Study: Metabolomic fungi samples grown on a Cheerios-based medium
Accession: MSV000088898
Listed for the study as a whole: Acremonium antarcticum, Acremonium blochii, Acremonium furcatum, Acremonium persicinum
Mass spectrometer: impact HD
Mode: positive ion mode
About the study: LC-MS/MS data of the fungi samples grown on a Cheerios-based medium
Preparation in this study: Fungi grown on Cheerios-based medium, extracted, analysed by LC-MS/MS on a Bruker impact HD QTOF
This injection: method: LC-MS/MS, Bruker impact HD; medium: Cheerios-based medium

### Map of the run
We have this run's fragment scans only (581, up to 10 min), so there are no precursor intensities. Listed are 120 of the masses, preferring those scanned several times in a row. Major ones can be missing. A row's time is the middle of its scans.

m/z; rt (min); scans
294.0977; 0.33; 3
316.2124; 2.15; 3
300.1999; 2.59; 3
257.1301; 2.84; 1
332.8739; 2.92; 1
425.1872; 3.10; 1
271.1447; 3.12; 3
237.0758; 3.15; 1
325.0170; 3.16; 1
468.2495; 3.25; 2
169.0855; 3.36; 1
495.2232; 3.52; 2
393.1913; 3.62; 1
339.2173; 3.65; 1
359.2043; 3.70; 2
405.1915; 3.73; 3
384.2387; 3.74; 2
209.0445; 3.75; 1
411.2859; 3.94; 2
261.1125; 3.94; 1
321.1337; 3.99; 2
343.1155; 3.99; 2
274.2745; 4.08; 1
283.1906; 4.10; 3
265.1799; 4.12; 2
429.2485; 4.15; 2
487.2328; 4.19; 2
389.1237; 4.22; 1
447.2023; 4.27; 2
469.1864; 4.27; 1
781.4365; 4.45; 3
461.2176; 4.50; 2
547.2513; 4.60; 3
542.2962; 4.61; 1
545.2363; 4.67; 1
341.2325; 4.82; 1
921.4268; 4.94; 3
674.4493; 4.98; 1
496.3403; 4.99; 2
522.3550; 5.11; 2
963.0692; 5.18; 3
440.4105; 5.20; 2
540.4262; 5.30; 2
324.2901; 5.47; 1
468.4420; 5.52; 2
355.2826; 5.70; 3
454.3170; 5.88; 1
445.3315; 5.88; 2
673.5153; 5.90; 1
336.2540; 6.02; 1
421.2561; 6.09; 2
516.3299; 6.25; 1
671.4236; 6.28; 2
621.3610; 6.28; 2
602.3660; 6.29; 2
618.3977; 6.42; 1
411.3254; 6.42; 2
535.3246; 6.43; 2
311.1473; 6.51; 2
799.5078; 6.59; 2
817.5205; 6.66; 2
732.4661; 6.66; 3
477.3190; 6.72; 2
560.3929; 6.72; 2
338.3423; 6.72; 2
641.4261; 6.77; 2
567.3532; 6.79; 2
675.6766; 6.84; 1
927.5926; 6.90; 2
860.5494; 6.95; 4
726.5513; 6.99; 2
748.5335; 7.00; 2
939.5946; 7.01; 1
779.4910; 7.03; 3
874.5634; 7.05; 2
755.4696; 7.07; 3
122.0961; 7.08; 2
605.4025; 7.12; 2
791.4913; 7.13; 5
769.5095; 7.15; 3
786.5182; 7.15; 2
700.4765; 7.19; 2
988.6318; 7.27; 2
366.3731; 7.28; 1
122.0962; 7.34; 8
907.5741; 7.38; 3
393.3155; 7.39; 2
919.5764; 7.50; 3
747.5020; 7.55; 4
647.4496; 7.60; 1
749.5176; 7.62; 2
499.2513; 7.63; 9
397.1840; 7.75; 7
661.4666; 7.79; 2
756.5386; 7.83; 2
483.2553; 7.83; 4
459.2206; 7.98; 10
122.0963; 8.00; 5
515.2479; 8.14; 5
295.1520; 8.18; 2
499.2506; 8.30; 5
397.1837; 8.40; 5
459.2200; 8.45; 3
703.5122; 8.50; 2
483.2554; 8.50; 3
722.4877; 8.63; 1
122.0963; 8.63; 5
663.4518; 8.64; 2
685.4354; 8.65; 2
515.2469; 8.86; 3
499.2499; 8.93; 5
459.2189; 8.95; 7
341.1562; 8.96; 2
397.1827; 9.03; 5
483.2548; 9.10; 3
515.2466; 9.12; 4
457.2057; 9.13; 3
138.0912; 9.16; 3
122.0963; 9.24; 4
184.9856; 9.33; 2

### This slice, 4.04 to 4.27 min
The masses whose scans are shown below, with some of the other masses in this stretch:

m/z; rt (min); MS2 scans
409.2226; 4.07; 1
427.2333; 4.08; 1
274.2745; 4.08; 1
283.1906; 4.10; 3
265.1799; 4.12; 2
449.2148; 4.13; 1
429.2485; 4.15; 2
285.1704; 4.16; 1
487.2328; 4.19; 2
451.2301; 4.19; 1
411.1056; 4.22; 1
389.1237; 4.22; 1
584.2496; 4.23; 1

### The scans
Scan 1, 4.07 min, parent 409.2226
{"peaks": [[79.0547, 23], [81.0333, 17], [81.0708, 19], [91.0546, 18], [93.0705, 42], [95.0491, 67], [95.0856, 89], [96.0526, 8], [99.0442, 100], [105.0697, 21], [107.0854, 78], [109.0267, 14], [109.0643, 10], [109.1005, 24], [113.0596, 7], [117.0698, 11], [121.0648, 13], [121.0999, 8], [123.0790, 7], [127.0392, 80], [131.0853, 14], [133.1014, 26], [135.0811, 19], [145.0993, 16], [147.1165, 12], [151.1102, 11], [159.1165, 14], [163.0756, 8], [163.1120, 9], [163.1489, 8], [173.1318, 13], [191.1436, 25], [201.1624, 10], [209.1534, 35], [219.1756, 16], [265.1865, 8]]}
Assigned product ions: 99.0442 C5H7O2+, 95.0856 C7H11+. C22H33O7+; most likely C22H32O7 as [M+H]+. No structure assigned. Estimated probability 0.94.

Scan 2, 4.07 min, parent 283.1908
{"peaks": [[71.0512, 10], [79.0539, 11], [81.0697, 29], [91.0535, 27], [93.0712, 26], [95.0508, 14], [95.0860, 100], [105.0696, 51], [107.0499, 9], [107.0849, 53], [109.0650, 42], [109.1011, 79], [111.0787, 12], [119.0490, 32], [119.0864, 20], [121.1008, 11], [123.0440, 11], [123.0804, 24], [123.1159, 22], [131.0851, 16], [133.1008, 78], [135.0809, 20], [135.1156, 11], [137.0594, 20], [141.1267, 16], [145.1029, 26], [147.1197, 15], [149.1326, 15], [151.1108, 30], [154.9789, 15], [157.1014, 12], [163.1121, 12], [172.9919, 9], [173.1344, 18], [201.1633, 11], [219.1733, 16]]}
Fragment formulas: 133.1008 C10H13+, 109.1011 C8H13+, 109.0650 C7H9O+, 107.0849 C8H11+, 105.0696 C8H9+, 95.0860 C7H11+. C16H27O4+; most likely C16H26O4 as [M+H]+. No structure assigned. Estimated probability 0.92.

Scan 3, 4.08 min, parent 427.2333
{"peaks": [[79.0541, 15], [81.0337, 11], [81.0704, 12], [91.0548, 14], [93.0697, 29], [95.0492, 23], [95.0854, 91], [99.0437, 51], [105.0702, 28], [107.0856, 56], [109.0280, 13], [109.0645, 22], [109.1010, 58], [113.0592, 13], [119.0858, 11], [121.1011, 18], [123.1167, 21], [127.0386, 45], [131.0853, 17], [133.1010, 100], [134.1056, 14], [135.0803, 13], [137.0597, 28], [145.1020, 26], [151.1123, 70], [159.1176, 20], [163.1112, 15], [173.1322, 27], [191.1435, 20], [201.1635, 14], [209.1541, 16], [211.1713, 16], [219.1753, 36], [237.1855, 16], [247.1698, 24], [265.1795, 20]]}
Assigned product ions: 151.1123 C10H15O+, 133.1010 C10H13+, 109.1010 C8H13+, 107.0856 C8H11+, 99.0437 C5H7O2+, 95.0854 C7H11+. C22H35O8+; most likely C22H34O8 as [M+H]+. No structure assigned. Estimated probability 0.92.

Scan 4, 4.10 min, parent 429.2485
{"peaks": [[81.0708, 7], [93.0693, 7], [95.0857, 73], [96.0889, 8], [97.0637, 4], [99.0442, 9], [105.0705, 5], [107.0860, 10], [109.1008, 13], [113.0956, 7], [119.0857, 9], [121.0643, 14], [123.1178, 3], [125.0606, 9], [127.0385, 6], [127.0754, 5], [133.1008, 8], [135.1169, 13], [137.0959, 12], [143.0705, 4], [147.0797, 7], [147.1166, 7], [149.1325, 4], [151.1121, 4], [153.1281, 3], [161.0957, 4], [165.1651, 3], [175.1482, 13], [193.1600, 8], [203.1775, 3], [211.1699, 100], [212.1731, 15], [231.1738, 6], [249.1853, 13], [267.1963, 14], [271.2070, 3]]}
The ion is C22H37O8+. Estimated probability 0.97.

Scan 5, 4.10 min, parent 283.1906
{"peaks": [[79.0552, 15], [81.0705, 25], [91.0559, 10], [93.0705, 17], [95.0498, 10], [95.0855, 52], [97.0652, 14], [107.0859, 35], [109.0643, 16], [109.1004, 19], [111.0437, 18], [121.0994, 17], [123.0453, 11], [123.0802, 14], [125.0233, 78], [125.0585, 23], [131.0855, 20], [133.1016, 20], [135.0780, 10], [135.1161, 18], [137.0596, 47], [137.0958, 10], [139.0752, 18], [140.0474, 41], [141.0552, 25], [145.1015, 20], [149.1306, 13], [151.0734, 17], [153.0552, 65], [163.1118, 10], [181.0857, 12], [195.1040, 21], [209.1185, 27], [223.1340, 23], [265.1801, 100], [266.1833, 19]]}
Peaks explained: 265.1801 C16H25O3+, 125.0233 C6H5O3+. C16H27O4+; most likely C16H26O4 as [M+H]+. No structure assigned. Estimated probability 0.98.
Structure candidates for C16H26O4 [M+H]+, most likely first: 10% Cc1c(O)cc(CCCCCCCCCCO)oc1=O (in silico); 6% Cc1c(O)cc(CCCCCCCCC(C)O)oc1=O (in silico); 3% COc1cc(CCCCCCCCCCO)oc(=O)c1 (in silico); 81% something else

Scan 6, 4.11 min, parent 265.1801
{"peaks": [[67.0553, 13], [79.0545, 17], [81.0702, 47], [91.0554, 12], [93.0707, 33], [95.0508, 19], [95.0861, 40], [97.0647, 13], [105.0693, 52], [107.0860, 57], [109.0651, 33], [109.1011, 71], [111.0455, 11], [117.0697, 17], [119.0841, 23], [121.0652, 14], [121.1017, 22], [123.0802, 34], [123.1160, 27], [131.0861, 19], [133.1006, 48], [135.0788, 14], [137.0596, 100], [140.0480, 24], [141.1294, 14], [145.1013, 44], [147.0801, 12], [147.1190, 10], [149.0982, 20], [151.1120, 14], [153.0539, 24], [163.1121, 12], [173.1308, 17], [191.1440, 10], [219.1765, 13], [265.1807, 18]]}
Elutes with scan 2, and together they fit one molecule, C16H26O4, as [M+H]+ there and [M+H-H2O]+ here. That would make the ion C16H25O3+.

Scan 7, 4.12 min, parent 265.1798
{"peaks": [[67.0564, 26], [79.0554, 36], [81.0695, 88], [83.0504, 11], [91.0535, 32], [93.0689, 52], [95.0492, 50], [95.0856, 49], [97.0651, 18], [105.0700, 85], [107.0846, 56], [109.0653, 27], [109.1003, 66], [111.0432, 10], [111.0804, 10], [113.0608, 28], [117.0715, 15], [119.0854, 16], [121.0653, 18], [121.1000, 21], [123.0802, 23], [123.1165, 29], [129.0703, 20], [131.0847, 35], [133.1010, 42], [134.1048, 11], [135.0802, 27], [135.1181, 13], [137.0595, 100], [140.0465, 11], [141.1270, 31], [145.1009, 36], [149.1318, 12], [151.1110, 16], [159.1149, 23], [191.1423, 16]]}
Elutes with scan 2, and the two masses fit one molecule, C16H26O4, as [M+H]+ there and [M+H-H2O]+ here. So this ion is probably C16H25O3+.

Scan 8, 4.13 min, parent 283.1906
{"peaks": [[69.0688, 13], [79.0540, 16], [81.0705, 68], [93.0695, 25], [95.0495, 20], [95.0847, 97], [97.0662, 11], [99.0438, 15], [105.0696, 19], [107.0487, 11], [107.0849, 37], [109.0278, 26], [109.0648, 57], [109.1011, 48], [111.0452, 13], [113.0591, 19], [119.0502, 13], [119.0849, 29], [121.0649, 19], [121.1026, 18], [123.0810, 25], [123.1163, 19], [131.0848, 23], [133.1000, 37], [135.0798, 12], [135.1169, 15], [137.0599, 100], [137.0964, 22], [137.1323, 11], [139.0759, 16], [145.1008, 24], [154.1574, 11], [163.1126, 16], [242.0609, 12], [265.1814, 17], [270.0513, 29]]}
Assigned ions: 95.0847 C7H11+, 81.0705 C6H9+. C16H27O4+; most likely C16H26O4 as [M+H]+. No structure assigned. Estimated probability 0.91.
Structure candidates for C16H26O4 [M+H]+, most likely first: 6% CC1CCCCCCCCC(O)C2OC2C=CC(=O)O1; 6% Pholiotone B, CCCCCCC(O)CC1CC2=C(CCC(O)C2=O)O1; 3% CCCCCCC(O)C1CCC2=C(O1)C(O)CCC2=O; 85% something else

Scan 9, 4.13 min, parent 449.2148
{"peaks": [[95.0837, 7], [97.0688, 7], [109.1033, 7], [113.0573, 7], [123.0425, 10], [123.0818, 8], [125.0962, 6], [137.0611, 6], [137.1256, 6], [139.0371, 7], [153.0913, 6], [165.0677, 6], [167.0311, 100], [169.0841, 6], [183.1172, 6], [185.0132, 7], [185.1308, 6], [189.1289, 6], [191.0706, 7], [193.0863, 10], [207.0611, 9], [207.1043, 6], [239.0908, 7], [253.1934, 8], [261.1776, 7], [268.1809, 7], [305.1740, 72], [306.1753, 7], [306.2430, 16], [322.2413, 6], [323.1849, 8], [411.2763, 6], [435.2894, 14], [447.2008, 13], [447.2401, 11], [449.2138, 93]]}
Elutes with scan 3, and the two masses fit one molecule, C22H34O8, as [M+H]+ there and [M+Na]+ here. The ion is then C22H34NaO8+.

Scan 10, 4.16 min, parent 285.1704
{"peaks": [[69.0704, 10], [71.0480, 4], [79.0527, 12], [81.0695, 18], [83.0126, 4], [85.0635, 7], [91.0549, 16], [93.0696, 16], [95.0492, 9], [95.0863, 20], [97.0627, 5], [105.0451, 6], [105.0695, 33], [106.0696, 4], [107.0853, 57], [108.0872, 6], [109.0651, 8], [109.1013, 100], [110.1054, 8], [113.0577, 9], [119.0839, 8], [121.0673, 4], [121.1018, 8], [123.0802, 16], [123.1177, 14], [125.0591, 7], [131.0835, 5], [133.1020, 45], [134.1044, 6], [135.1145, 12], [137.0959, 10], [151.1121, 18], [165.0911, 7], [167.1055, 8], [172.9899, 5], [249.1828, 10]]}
Mass differences fit C6H10O5 to 123.1177. Peaks explained: 151.1121 C10H15O+, 133.1020 C10H13+, 109.1013 C8H13+, 107.0853 C8H11+, 105.0695 C8H9+, 95.0863 C7H11+. Ion formula probably C15H25O5+. Estimated probability 0.59.

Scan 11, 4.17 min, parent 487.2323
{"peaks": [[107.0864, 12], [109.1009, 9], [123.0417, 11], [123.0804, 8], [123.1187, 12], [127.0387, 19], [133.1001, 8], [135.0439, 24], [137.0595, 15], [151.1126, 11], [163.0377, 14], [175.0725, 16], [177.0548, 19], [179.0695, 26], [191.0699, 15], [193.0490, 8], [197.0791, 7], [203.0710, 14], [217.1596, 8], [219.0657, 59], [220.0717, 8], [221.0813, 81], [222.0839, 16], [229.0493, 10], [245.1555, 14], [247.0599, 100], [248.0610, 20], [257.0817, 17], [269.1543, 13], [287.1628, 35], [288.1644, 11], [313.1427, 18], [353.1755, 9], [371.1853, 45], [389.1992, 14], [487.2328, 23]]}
By mass alone: 127.0387 C6H7O3+, 123.0804 C8H11O+, 109.1009 C8H13+.

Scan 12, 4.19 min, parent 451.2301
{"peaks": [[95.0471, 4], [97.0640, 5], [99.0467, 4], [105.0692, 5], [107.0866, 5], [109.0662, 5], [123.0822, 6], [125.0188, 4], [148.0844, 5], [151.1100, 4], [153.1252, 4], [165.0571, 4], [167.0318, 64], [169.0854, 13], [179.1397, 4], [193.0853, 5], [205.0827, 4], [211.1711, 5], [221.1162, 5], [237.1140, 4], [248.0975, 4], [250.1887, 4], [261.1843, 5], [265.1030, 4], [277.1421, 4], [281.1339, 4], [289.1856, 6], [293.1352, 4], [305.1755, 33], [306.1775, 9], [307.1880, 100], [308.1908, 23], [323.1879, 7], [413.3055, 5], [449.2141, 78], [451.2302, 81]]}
The ion is C22H36NaO8+. Another ion of the same compound would help confirm this. Estimated probability 0.95.

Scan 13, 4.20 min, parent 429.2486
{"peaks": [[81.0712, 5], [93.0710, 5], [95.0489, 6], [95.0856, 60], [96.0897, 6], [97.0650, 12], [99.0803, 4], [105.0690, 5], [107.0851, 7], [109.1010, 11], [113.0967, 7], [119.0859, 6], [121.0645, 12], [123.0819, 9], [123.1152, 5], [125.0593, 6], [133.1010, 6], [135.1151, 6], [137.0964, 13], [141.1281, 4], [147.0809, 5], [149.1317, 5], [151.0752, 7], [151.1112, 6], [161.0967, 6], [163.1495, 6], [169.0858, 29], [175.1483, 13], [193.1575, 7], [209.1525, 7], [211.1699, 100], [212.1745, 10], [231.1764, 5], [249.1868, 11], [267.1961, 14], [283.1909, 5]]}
Fragments: 211.1699 C13H23O2+, 169.0858 C9H13O3+, 95.0856 C7H11+. The ion is C22H37O8+. Estimated probability 0.97.

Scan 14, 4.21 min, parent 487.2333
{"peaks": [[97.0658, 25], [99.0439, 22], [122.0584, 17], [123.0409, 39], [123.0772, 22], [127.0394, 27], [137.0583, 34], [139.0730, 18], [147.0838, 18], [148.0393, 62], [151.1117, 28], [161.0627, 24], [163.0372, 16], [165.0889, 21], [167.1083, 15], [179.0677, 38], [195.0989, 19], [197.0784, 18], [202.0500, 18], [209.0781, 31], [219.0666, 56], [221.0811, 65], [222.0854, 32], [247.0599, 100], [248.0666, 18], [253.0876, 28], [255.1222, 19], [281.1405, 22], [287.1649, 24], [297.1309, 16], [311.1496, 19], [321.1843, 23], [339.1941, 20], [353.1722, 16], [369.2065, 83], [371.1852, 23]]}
By mass alone: 151.1117 C10H15O+, 127.0394 C6H7O3+, 99.0439 C5H7O2+.

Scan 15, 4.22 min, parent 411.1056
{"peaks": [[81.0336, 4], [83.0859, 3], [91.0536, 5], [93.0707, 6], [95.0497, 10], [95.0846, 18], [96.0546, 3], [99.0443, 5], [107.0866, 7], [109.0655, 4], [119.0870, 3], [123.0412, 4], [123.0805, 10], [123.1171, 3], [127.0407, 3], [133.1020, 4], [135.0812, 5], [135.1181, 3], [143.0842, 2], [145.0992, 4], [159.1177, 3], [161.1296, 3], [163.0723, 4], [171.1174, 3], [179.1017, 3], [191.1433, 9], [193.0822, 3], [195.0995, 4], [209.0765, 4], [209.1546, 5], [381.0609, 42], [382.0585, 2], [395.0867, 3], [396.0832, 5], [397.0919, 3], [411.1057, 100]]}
Fragments: 123.0805 C8H11O+, 95.0846 C7H11+, 95.0497 C6H7O+, 93.0707 C7H9+. C20H20NaO8+; most likely C20H20O8 as [M+Na]+. No structure assigned. Estimated probability 0.78.
Structure candidates for C20H20O8 [M+Na]+, most likely first: 7% Myricetin 3,7,3',4',5'-O-Methylether, COc1cc(O)c2c(=O)c(OC)c(-c3cc(OC)c(OC)c(OC)c3)oc2c1; 4% Artemetin, COc1ccc(-c2oc3cc(OC)c(OC)c(O)c3c(=O)c2OC)cc1OC; 89% something else

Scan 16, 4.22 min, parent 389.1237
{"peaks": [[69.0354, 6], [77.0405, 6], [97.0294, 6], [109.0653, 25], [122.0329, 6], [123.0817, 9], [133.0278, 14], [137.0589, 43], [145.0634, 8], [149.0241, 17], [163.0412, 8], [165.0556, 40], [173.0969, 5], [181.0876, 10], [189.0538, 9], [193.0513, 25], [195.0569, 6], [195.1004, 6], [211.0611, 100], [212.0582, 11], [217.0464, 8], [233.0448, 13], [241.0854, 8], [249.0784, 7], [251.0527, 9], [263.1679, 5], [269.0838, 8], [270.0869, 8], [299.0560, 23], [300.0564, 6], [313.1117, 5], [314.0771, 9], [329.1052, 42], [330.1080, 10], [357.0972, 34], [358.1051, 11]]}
Comes out with scan 15, and the two masses fit one molecule, C20H20O8, as [M+Na]+ there and [M+H]+ here. Mass differences fit CH4O to 357.0972. Peaks explained: 357.0972 C19H17O7+, 211.0611 C10H11O5+, 165.0556 C9H9O3+. Likely 3-O-methylfunicone, CC=Cc1occ(C(=O)c2c(OC)cc(OC)cc2C(=O)OC)c(=O)c1OC (C20H20O8, [M+H]+). Estimated probability 0.81. Likely class: Organooxygen compounds.
Structure candidates for C20H20O8 [M+H]+, most likely first: 81% 3-O-methylfunicone, CC=Cc1occ(C(=O)c2c(OC)cc(OC)cc2C(=O)OC)c(=O)c1OC; 6% COC(=O)c1cc(OC)c(C2OC(=O)c3c(OC)cc(OC)cc32)c(OC)c1; 13% something else

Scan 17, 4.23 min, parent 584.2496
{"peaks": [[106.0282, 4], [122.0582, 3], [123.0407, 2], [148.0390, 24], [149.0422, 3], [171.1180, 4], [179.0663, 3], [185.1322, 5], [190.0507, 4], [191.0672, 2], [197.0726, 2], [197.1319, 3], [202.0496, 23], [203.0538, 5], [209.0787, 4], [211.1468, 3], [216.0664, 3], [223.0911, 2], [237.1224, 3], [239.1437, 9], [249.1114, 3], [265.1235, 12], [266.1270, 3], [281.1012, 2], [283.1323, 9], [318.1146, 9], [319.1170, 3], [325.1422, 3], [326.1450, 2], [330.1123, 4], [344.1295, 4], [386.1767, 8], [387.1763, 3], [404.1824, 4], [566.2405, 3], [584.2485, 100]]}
Assigned ions: 239.1437 C17H19O+, 202.0496 C11H8NO3+, 148.0390 C8H6NO2+. [M+H]+ of C31H37NO10; best candidate, uncertain: Pyripyropene A, CC(=O)OCC1(C)C(OC(C)=O)CCC2(C)C1CC(OC(C)=O)C1(C)Oc3cc(-c4cccnc4)oc(=O)c3C(O)C21. Estimated probability 0.52. Likely class: Steroids and steroid derivatives.
Structure candidates for C31H37NO10 [M+H]+, most likely first: 52% Pyripyropene A, CC(=O)OCC1(C)C(OC(C)=O)CCC2(C)C1CC(OC(C)=O)C1(C)Oc3cc(-c4cccnc4)oc(=O)c3C(O)C21; 7% CC(=O)OCC1(C)C(OC(C)=O)CCC2(C)C1CC(OC(C)=O)C1(C)Oc3cc(-c4ccncc4)oc(=O)c3C(O)C21; 5% CC(=O)OCC1(C)C(OC(C)=O)CCC2(C)C1CC(OC(C)=O)C1(C)Oc3cc(-c4ccccn4)oc(=O)c3C(O)C21; 36% something else

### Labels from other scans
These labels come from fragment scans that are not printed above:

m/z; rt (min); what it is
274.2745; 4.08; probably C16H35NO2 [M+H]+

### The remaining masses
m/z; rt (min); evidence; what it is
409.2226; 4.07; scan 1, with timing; probably [M+H-H2O]+ of the molecule that gives 427.2333 (C22H34O8)
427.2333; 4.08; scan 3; probably C22H34O8 [M+H]+
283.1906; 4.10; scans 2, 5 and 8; probably C16H26O4 [M+H]+
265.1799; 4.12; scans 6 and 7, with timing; probably [M+H-H2O]+ of the molecule that gives 283.1906 (C16H26O4)
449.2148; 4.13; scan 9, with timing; probably [M+Na]+ of the molecule that gives 427.2333 (C22H34O8)
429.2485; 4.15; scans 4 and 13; C22H37O8+
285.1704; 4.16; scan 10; tentatively C15H25O5+
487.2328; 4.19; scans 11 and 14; unknown
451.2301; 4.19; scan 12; probably C22H36NaO8+
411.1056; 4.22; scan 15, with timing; probably [M+Na]+ of the molecule that gives 389.1237 (likely 3-O-methylfunicone)
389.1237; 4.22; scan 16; likely 3-O-methylfunicone, C20H20O8 [M+H]+
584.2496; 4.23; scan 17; tentatively Pyripyropene A, C31H37NO10 [M+H]+

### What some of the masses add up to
- At 4.08 min, 3 masses probably come from one molecule, C22H34O8: 427.2333 [M+H]+, 449.2148 [M+Na]+ and 409.2226 [M+H-H2O]+.
- At 4.10 min, 2 masses probably come from one molecule, C16H26O4: 283.1906 [M+H]+ and 265.1799 [M+H-H2O]+.
- At 4.22 min, 2 masses probably come from one molecule, likely 3-O-methylfunicone (C20H20O8): 389.1237 [M+H]+ and 411.1056 [M+Na]+.